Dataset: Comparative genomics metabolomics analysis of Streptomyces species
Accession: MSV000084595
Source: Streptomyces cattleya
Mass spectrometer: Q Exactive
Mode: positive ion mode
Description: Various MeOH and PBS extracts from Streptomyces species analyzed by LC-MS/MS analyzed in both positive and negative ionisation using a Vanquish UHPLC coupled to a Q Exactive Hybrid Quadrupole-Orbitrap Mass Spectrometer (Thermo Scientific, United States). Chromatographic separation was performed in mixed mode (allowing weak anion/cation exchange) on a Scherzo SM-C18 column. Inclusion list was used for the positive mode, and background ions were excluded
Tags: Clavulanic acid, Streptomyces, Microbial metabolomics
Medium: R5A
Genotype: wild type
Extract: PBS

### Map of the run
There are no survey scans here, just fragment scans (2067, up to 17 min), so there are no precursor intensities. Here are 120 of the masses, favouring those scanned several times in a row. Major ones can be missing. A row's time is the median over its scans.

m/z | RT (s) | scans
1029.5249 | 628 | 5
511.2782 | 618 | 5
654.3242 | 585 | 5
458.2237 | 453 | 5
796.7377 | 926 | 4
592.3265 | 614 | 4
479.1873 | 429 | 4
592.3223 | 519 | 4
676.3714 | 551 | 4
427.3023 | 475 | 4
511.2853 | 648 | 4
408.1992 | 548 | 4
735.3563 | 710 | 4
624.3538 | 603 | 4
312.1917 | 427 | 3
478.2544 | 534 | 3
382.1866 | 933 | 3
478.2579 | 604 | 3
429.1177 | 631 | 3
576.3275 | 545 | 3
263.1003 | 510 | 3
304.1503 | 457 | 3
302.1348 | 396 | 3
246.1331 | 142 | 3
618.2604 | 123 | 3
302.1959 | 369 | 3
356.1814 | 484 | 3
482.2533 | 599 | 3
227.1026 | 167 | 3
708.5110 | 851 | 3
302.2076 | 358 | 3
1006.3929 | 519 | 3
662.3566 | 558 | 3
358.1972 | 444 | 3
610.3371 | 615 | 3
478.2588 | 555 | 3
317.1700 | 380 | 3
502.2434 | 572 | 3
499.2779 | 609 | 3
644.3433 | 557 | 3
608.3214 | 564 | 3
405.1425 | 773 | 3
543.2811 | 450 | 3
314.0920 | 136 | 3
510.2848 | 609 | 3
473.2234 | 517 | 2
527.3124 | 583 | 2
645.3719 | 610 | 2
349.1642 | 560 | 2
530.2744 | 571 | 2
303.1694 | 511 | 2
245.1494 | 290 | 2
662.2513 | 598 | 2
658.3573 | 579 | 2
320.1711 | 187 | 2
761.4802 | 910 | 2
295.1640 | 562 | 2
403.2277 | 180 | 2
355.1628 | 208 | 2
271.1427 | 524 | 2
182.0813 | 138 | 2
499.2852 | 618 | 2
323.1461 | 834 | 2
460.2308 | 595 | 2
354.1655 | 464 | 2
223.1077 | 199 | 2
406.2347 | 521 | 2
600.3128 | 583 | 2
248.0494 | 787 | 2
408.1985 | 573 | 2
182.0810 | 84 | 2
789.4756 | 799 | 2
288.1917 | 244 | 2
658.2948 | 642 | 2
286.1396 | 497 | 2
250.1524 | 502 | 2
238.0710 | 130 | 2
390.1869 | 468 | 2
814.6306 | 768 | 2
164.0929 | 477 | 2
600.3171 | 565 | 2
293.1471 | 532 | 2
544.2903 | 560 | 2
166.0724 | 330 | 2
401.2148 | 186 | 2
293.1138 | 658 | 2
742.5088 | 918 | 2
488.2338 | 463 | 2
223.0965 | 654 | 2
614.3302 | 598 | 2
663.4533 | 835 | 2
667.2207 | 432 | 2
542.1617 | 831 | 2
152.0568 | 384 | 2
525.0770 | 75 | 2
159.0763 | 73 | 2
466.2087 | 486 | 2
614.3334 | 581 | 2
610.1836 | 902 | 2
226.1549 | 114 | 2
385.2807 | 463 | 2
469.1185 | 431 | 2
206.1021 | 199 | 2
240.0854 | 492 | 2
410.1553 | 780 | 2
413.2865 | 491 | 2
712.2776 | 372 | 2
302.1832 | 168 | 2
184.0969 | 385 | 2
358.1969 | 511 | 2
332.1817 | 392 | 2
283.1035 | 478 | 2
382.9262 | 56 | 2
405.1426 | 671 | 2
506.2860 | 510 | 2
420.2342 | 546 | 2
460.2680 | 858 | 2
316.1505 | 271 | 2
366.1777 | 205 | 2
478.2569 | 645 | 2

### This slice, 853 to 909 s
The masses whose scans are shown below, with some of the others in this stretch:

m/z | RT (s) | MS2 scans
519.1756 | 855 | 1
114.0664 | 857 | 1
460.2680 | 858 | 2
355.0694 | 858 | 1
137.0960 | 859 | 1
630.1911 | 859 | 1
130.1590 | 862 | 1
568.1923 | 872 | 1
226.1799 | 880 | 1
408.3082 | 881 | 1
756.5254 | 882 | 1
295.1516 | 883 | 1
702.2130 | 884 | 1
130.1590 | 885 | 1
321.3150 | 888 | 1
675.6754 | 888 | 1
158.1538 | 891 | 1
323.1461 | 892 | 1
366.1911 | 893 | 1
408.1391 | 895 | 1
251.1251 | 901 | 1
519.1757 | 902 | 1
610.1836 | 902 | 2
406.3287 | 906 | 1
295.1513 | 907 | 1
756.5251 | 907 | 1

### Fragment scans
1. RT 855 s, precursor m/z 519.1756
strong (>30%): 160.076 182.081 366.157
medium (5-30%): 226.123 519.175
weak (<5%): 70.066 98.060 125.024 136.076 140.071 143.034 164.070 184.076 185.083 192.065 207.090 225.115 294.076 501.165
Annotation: Tentative formulas, best first: C28H27N2O8+, score 0.56. Top candidate: [M+H]+ of C28H26N2O8. Under C28H27N2O8+: assigned product ions: 226.123 C15H16NO+, 182.081 C9H12NO3+, 160.076 C10H10NO+, 140.071 C7H10NO2+, 98.060 C5H8NO+. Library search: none.

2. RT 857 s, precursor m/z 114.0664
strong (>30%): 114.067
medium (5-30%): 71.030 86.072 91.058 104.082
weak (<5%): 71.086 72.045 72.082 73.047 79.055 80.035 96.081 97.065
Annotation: Ion formula C4H8N3O+; adduct and structure open.

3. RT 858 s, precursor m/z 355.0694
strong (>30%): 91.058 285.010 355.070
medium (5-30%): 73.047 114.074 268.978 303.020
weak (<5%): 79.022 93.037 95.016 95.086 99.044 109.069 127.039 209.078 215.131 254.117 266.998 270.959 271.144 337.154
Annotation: Likely siloxane background ion.

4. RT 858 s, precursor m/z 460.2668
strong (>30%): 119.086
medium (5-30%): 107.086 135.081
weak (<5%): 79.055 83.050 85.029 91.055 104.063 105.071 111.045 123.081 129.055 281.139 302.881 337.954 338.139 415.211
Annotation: Best ion formula, uncertain: C25H35N5NaO2+. This scan alone may not settle the call.
Ranked candidates for C25H35N5O2 [M+Na]+:
  N=C(N)c1ccc(OCCCC2CCN(CCCOc3ccc(C(=N)N)cc3)CC2)cc1, p=0.11
  other, p=0.89
Assigned peaks:
  107.086 = C8H11+
  119.086 = C9H11+
  135.081 = C9H11O+
  415.211 = C23H28N4NaO2+

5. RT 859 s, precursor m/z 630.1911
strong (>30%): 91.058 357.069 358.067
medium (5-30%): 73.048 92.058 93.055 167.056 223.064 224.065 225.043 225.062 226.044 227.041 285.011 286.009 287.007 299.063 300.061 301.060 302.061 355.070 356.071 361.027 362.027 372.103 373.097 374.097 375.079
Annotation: Small ions: 167.056 C6H7N4O2+, 93.055 C3H9O3+. No confident formula. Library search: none.

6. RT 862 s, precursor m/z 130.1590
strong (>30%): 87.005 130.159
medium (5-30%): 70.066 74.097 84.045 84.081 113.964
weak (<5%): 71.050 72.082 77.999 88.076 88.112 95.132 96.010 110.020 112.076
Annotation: Best ion formula, uncertain: C8H20N+.

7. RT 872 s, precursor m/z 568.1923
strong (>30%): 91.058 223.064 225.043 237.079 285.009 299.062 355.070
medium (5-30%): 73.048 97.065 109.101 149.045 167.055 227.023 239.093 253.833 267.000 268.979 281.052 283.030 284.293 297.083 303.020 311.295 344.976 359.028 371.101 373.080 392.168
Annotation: Small ions: 109.101 C8H13+, 97.065 C6H9O+. No confident formula. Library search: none.

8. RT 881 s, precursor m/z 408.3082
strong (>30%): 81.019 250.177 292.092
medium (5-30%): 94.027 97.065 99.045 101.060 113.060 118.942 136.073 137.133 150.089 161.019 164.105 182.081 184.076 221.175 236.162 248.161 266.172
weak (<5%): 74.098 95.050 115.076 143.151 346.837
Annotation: Small ions: 137.133 C10H17+, 113.060 C6H9O2+, 101.060 C5H9O2+, 99.045 C5H7O2+, 97.065 C6H9O+. No confident formula. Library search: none.

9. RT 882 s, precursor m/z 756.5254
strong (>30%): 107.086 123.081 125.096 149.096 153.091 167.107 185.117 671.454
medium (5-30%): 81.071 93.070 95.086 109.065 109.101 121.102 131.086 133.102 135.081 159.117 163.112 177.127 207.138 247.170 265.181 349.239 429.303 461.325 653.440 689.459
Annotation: Ion C41H74NO11+, likely [M+NH4]+ of C41H70O11; structure open.
Ranked candidates for C41H70O11 [M+NH4]+:
  COC1CC(CC2CCC(C)C(C(C)C(=O)O)O2)OC2(OC(C)(C3CCC(C)(C4OC(C5OC(CO)(OC)C(C)CC5C)CC4C)O3)CC2C)C1C, p=0.08
  COCC1(O)OC(C2CC(C)C(C3(C)CCC(C4(C)CC(C)C5(OC(CC6CCC(C)C(C(C)C(=O)O)O6)CC(OC)C5C)O4)O3)O2)C(C)CC1C, p=0.04
  COC(=O)C(C)C1OC(CC2CC(OC)C(C)C3(O2)OC(C)(C2CCC(C)(C4OC(C5OC(O)(CO)C(C)CC5C)CC4C)O2)CC3C)CCC1C (in silico), p=0.04
  COC1CC(CC(O)CCC(C)C=C(C)C(=O)O)OC2(OC(C)(C3CCC(C)(C4OC(C5OC(OC)(OC)C(C)CC5C)CC4C)O3)CC2C)C1C, p=0.04
  other, p=0.80
Assigned peaks:
  81.071 = C6H9+
  93.070 = C7H9+
  95.086 = C7H11+
  107.086 = C8H11+
  109.065 = C7H9O+
  109.101 = C8H13+
  121.102 = C9H13+
  123.081 = C8H11O+
  125.096 = C8H13O+
  131.086 = C10H11+
  133.102 = C10H13+
  135.081 = C9H11O+
  149.096 = C10H13O+
  153.091 = C9H13O2+
  159.117 = C12H15+
  163.112 = C11H15O+
  167.107 = C10H15O2+
  177.127 = C12H17O+
  185.117 = C10H17O3+
  207.138 = C13H19O2+
  247.170 = C16H23O2+
  265.181 = C16H25O3+
  349.239 = C21H33O4+
  461.325 = C28H45O5+
  653.440 = C40H61O7+
  671.454 = C40H63O8+

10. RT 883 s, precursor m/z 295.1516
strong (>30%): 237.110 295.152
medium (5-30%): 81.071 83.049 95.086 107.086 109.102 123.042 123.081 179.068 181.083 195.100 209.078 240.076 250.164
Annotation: Ion C14H24NaO5+, likely [M+Na]+ of C14H24O5; structure open.
Assigned peaks:
  81.071 = C6H9+
  83.049 = C5H7O+
  95.086 = C7H11+
  107.086 = C8H11+
  109.102 = C8H13+
  123.042 = C5H8NaO2+
  123.081 = C8H11O+
  179.068 = C8H12NaO3+
  181.083 = C8H14NaO3+
  195.100 = C9H16NaO3+
  209.078 = C9H14NaO4+
  237.110 = C11H18NaO4+
  295.152 = precursor

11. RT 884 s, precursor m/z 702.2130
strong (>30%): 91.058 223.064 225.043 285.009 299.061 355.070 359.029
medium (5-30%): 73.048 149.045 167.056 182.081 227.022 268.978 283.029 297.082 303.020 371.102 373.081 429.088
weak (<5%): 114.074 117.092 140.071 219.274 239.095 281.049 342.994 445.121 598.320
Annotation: Likely siloxane background ion.

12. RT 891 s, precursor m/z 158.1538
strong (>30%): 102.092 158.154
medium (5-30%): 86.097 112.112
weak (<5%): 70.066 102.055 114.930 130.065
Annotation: Ion C9H20NO+, likely [M+H]+ of C9H19NO; structure open.
Assigned peaks:
  70.066 = C4H8N+
  86.097 = C5H12N+
  102.092 = C5H12NO+
  112.112 = C7H14N+
  158.154 = precursor

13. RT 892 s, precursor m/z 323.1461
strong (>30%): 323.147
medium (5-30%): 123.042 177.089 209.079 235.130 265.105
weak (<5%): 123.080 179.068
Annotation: Ion C15H24NaO6+, likely [M+Na]+ of C15H24O6; structure open.
Assigned peaks:
  123.042 = C5H8NaO2+
  123.080 = C8H11O+
  177.089 = C9H14NaO2+
  179.068 = C8H12NaO3+
  209.079 = C9H14NaO4+
  235.130 = C12H20NaO3+
  265.105 = C12H18NaO5+
  323.147 = precursor

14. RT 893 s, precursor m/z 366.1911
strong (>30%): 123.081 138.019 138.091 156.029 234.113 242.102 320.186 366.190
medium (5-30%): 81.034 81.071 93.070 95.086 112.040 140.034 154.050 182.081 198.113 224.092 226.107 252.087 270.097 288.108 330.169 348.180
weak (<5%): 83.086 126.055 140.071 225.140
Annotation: Ion C19H28NO6+, likely [M+H]+ of C19H27NO6; structure open.
Ranked candidates for C19H27NO6 [M+H]+:
  Harzianic acid, CCCC=CC=CC(O)=C1C(=O)C(CC(O)(C(=O)O)C(C)C)N(C)C1=O, p=0.45
  other, p=0.55
Assigned peaks:
  81.034 = C5H5O+
  81.071 = C6H9+
  93.070 = C7H9+
  95.086 = C7H11+
  112.040 = C5H6NO2+
  123.081 = C8H11O+
  138.019 = C6H4NO3+
  138.091 = C8H12NO+
  140.034 = C6H6NO3+
  140.071 = C7H10NO2+
  154.050 = C7H8NO3+
  156.029 = C6H6NO4+
  182.081 = C9H12NO3+
  198.113 = C10H16NO3+
  224.092 = C11H14NO4+
  226.107 = C11H16NO4+
  234.113 = C13H16NO3+
  242.102 = C11H16NO5+
  252.087 = C12H14NO5+
  270.097 = C12H16NO6+
  320.186 = C18H26NO4+
  348.180 = C19H26NO5+
  366.190 = precursor

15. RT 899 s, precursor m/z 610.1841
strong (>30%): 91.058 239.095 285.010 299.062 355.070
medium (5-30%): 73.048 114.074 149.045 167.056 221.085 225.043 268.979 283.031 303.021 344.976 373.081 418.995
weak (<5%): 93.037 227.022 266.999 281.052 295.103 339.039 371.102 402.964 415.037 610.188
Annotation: Likely siloxane background ion.

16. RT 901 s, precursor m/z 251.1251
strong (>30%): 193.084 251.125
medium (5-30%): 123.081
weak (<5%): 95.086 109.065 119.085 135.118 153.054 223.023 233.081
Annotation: Ion C12H20NaO4+, likely [M+Na]+ of C12H20O4; structure open.
Assigned peaks:
  95.086 = C7H11+
  109.065 = C7H9O+
  119.085 = C9H11+
  123.081 = C8H11O+
  135.118 = C10H15+
  193.084 = C9H14NaO3+
  251.125 = precursor

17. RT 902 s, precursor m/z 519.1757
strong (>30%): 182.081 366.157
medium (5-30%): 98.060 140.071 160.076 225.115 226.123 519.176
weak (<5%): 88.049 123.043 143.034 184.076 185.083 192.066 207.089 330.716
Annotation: Small ions: 140.071 C7H10NO2+, 98.060 C5H8NO+. Tentative formulas, best first: C28H27N2O8+, score 0.31. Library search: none.

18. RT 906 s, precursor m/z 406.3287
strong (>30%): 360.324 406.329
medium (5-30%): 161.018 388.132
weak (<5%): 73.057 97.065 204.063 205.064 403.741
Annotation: Best ion formula, uncertain: C23H45NNaO3+. This scan alone may not settle the call.
Ranked candidates for C23H45NO3 [M+Na]+:
  Serinolamide A, CCCCCCCCCCCCCC=CCCC(=O)N(C)C(CO)COC, p=0.14
  other, p=0.86
Assigned peaks:
  97.065 = C6H9O+
  360.324 = C22H43NNaO+
  406.329 = precursor

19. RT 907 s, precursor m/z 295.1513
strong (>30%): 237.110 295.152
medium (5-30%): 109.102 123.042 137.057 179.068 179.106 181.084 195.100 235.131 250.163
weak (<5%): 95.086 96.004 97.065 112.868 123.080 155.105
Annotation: Ion C14H24NaO5+, likely [M+Na]+ of C14H24O5; structure open.
Assigned peaks:
  95.086 = C7H11+
  97.065 = C6H9O+
  109.102 = C8H13+
  123.042 = C5H8NaO2+
  123.080 = C8H11O+
  137.057 = C6H10NaO2+
  155.105 = C7H16NaO2+
  179.068 = C8H12NaO3+
  181.084 = C8H14NaO3+
  195.100 = C9H16NaO3+
  235.131 = C12H20NaO3+
  237.110 = C11H18NaO4+
  295.152 = precursor

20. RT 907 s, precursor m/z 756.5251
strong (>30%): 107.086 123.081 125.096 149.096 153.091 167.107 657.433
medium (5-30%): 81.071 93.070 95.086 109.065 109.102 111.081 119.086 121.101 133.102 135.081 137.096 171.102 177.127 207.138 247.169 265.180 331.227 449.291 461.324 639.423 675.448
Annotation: Tentatively COCC1(O)OC(C2CC(C)C(C3(C)CCC(C4(C)CC(C)C5(OC(CC6CCC(C)C(C(C)C(=O)O)O6)CC(OC)C5C)O4)O3)O2)C(C)CC1C or a related isomer (C41H70O11, [M+NH4]+).
Assigned peaks:
  81.071 = C6H9+
  93.070 = C7H9+
  95.086 = C7H11+
  107.086 = C8H11+
  109.065 = C7H9O+
  109.102 = C8H13+
  111.081 = C7H11O+
  119.086 = C9H11+
  121.101 = C9H13+
  123.081 = C8H11O+
  125.096 = C8H13O+
  133.102 = C10H13+
  135.081 = C9H11O+
  137.096 = C9H13O+
  149.096 = C10H13O+
  153.091 = C9H13O2+
  167.107 = C10H15O2+
  171.102 = C9H15O3+
  177.127 = C12H17O+
  207.138 = C13H19O2+
  247.169 = C16H23O2+
  265.180 = C16H25O3+
  331.227 = C21H31O3+
  449.291 = C26H41O6+
  675.448 = C39H63O9+

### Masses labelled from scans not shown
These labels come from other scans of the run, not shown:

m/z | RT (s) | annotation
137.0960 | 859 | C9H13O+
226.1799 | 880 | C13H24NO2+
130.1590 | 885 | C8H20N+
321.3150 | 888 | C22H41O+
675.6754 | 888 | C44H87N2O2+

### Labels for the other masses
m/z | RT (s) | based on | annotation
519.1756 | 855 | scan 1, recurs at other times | unassigned (perhaps background, or a peak's tail)
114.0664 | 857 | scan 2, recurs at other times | probably C4H8N3O+ (perhaps background, or a peak's tail)
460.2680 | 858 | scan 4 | tentatively C25H35N5NaO2+
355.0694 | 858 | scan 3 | probably a siloxane background ion
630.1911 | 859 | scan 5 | unassigned
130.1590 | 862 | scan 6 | tentatively C8H20N+
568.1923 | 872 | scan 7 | unassigned
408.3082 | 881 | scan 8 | unassigned
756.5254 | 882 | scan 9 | probably C41H70O11 [M+NH4]+
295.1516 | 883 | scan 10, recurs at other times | probably C14H24O5 [M+Na]+ (perhaps background, or a peak's tail)
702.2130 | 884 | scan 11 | probably a siloxane background ion
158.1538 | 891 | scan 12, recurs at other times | probably C9H19NO [M+H]+ (perhaps background, or a peak's tail)
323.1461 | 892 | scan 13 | probably C15H24O6 [M+Na]+
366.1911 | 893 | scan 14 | probably C19H27NO6 [M+H]+
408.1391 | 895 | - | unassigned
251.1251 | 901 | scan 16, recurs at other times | probably C12H20O4 [M+Na]+ (perhaps background, or a peak's tail)
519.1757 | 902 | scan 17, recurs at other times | unassigned (perhaps background, or a peak's tail)
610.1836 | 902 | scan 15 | probably a siloxane background ion
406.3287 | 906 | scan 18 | tentatively C23H45NNaO3+
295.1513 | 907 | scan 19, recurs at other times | probably C14H24O5 [M+Na]+ (perhaps background, or a peak's tail)
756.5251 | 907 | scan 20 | tentatively COCC1(O)OC(C2CC(C)C(C3(C)CCC(C4(C)CC(C)C5(OC(CC6CCC(C)C(C(C)C(=O)O)O6)CC(OC)C5C)O4)O3)O2)C(C)CC1C or an isomer, C41H70O11 [M+NH4]+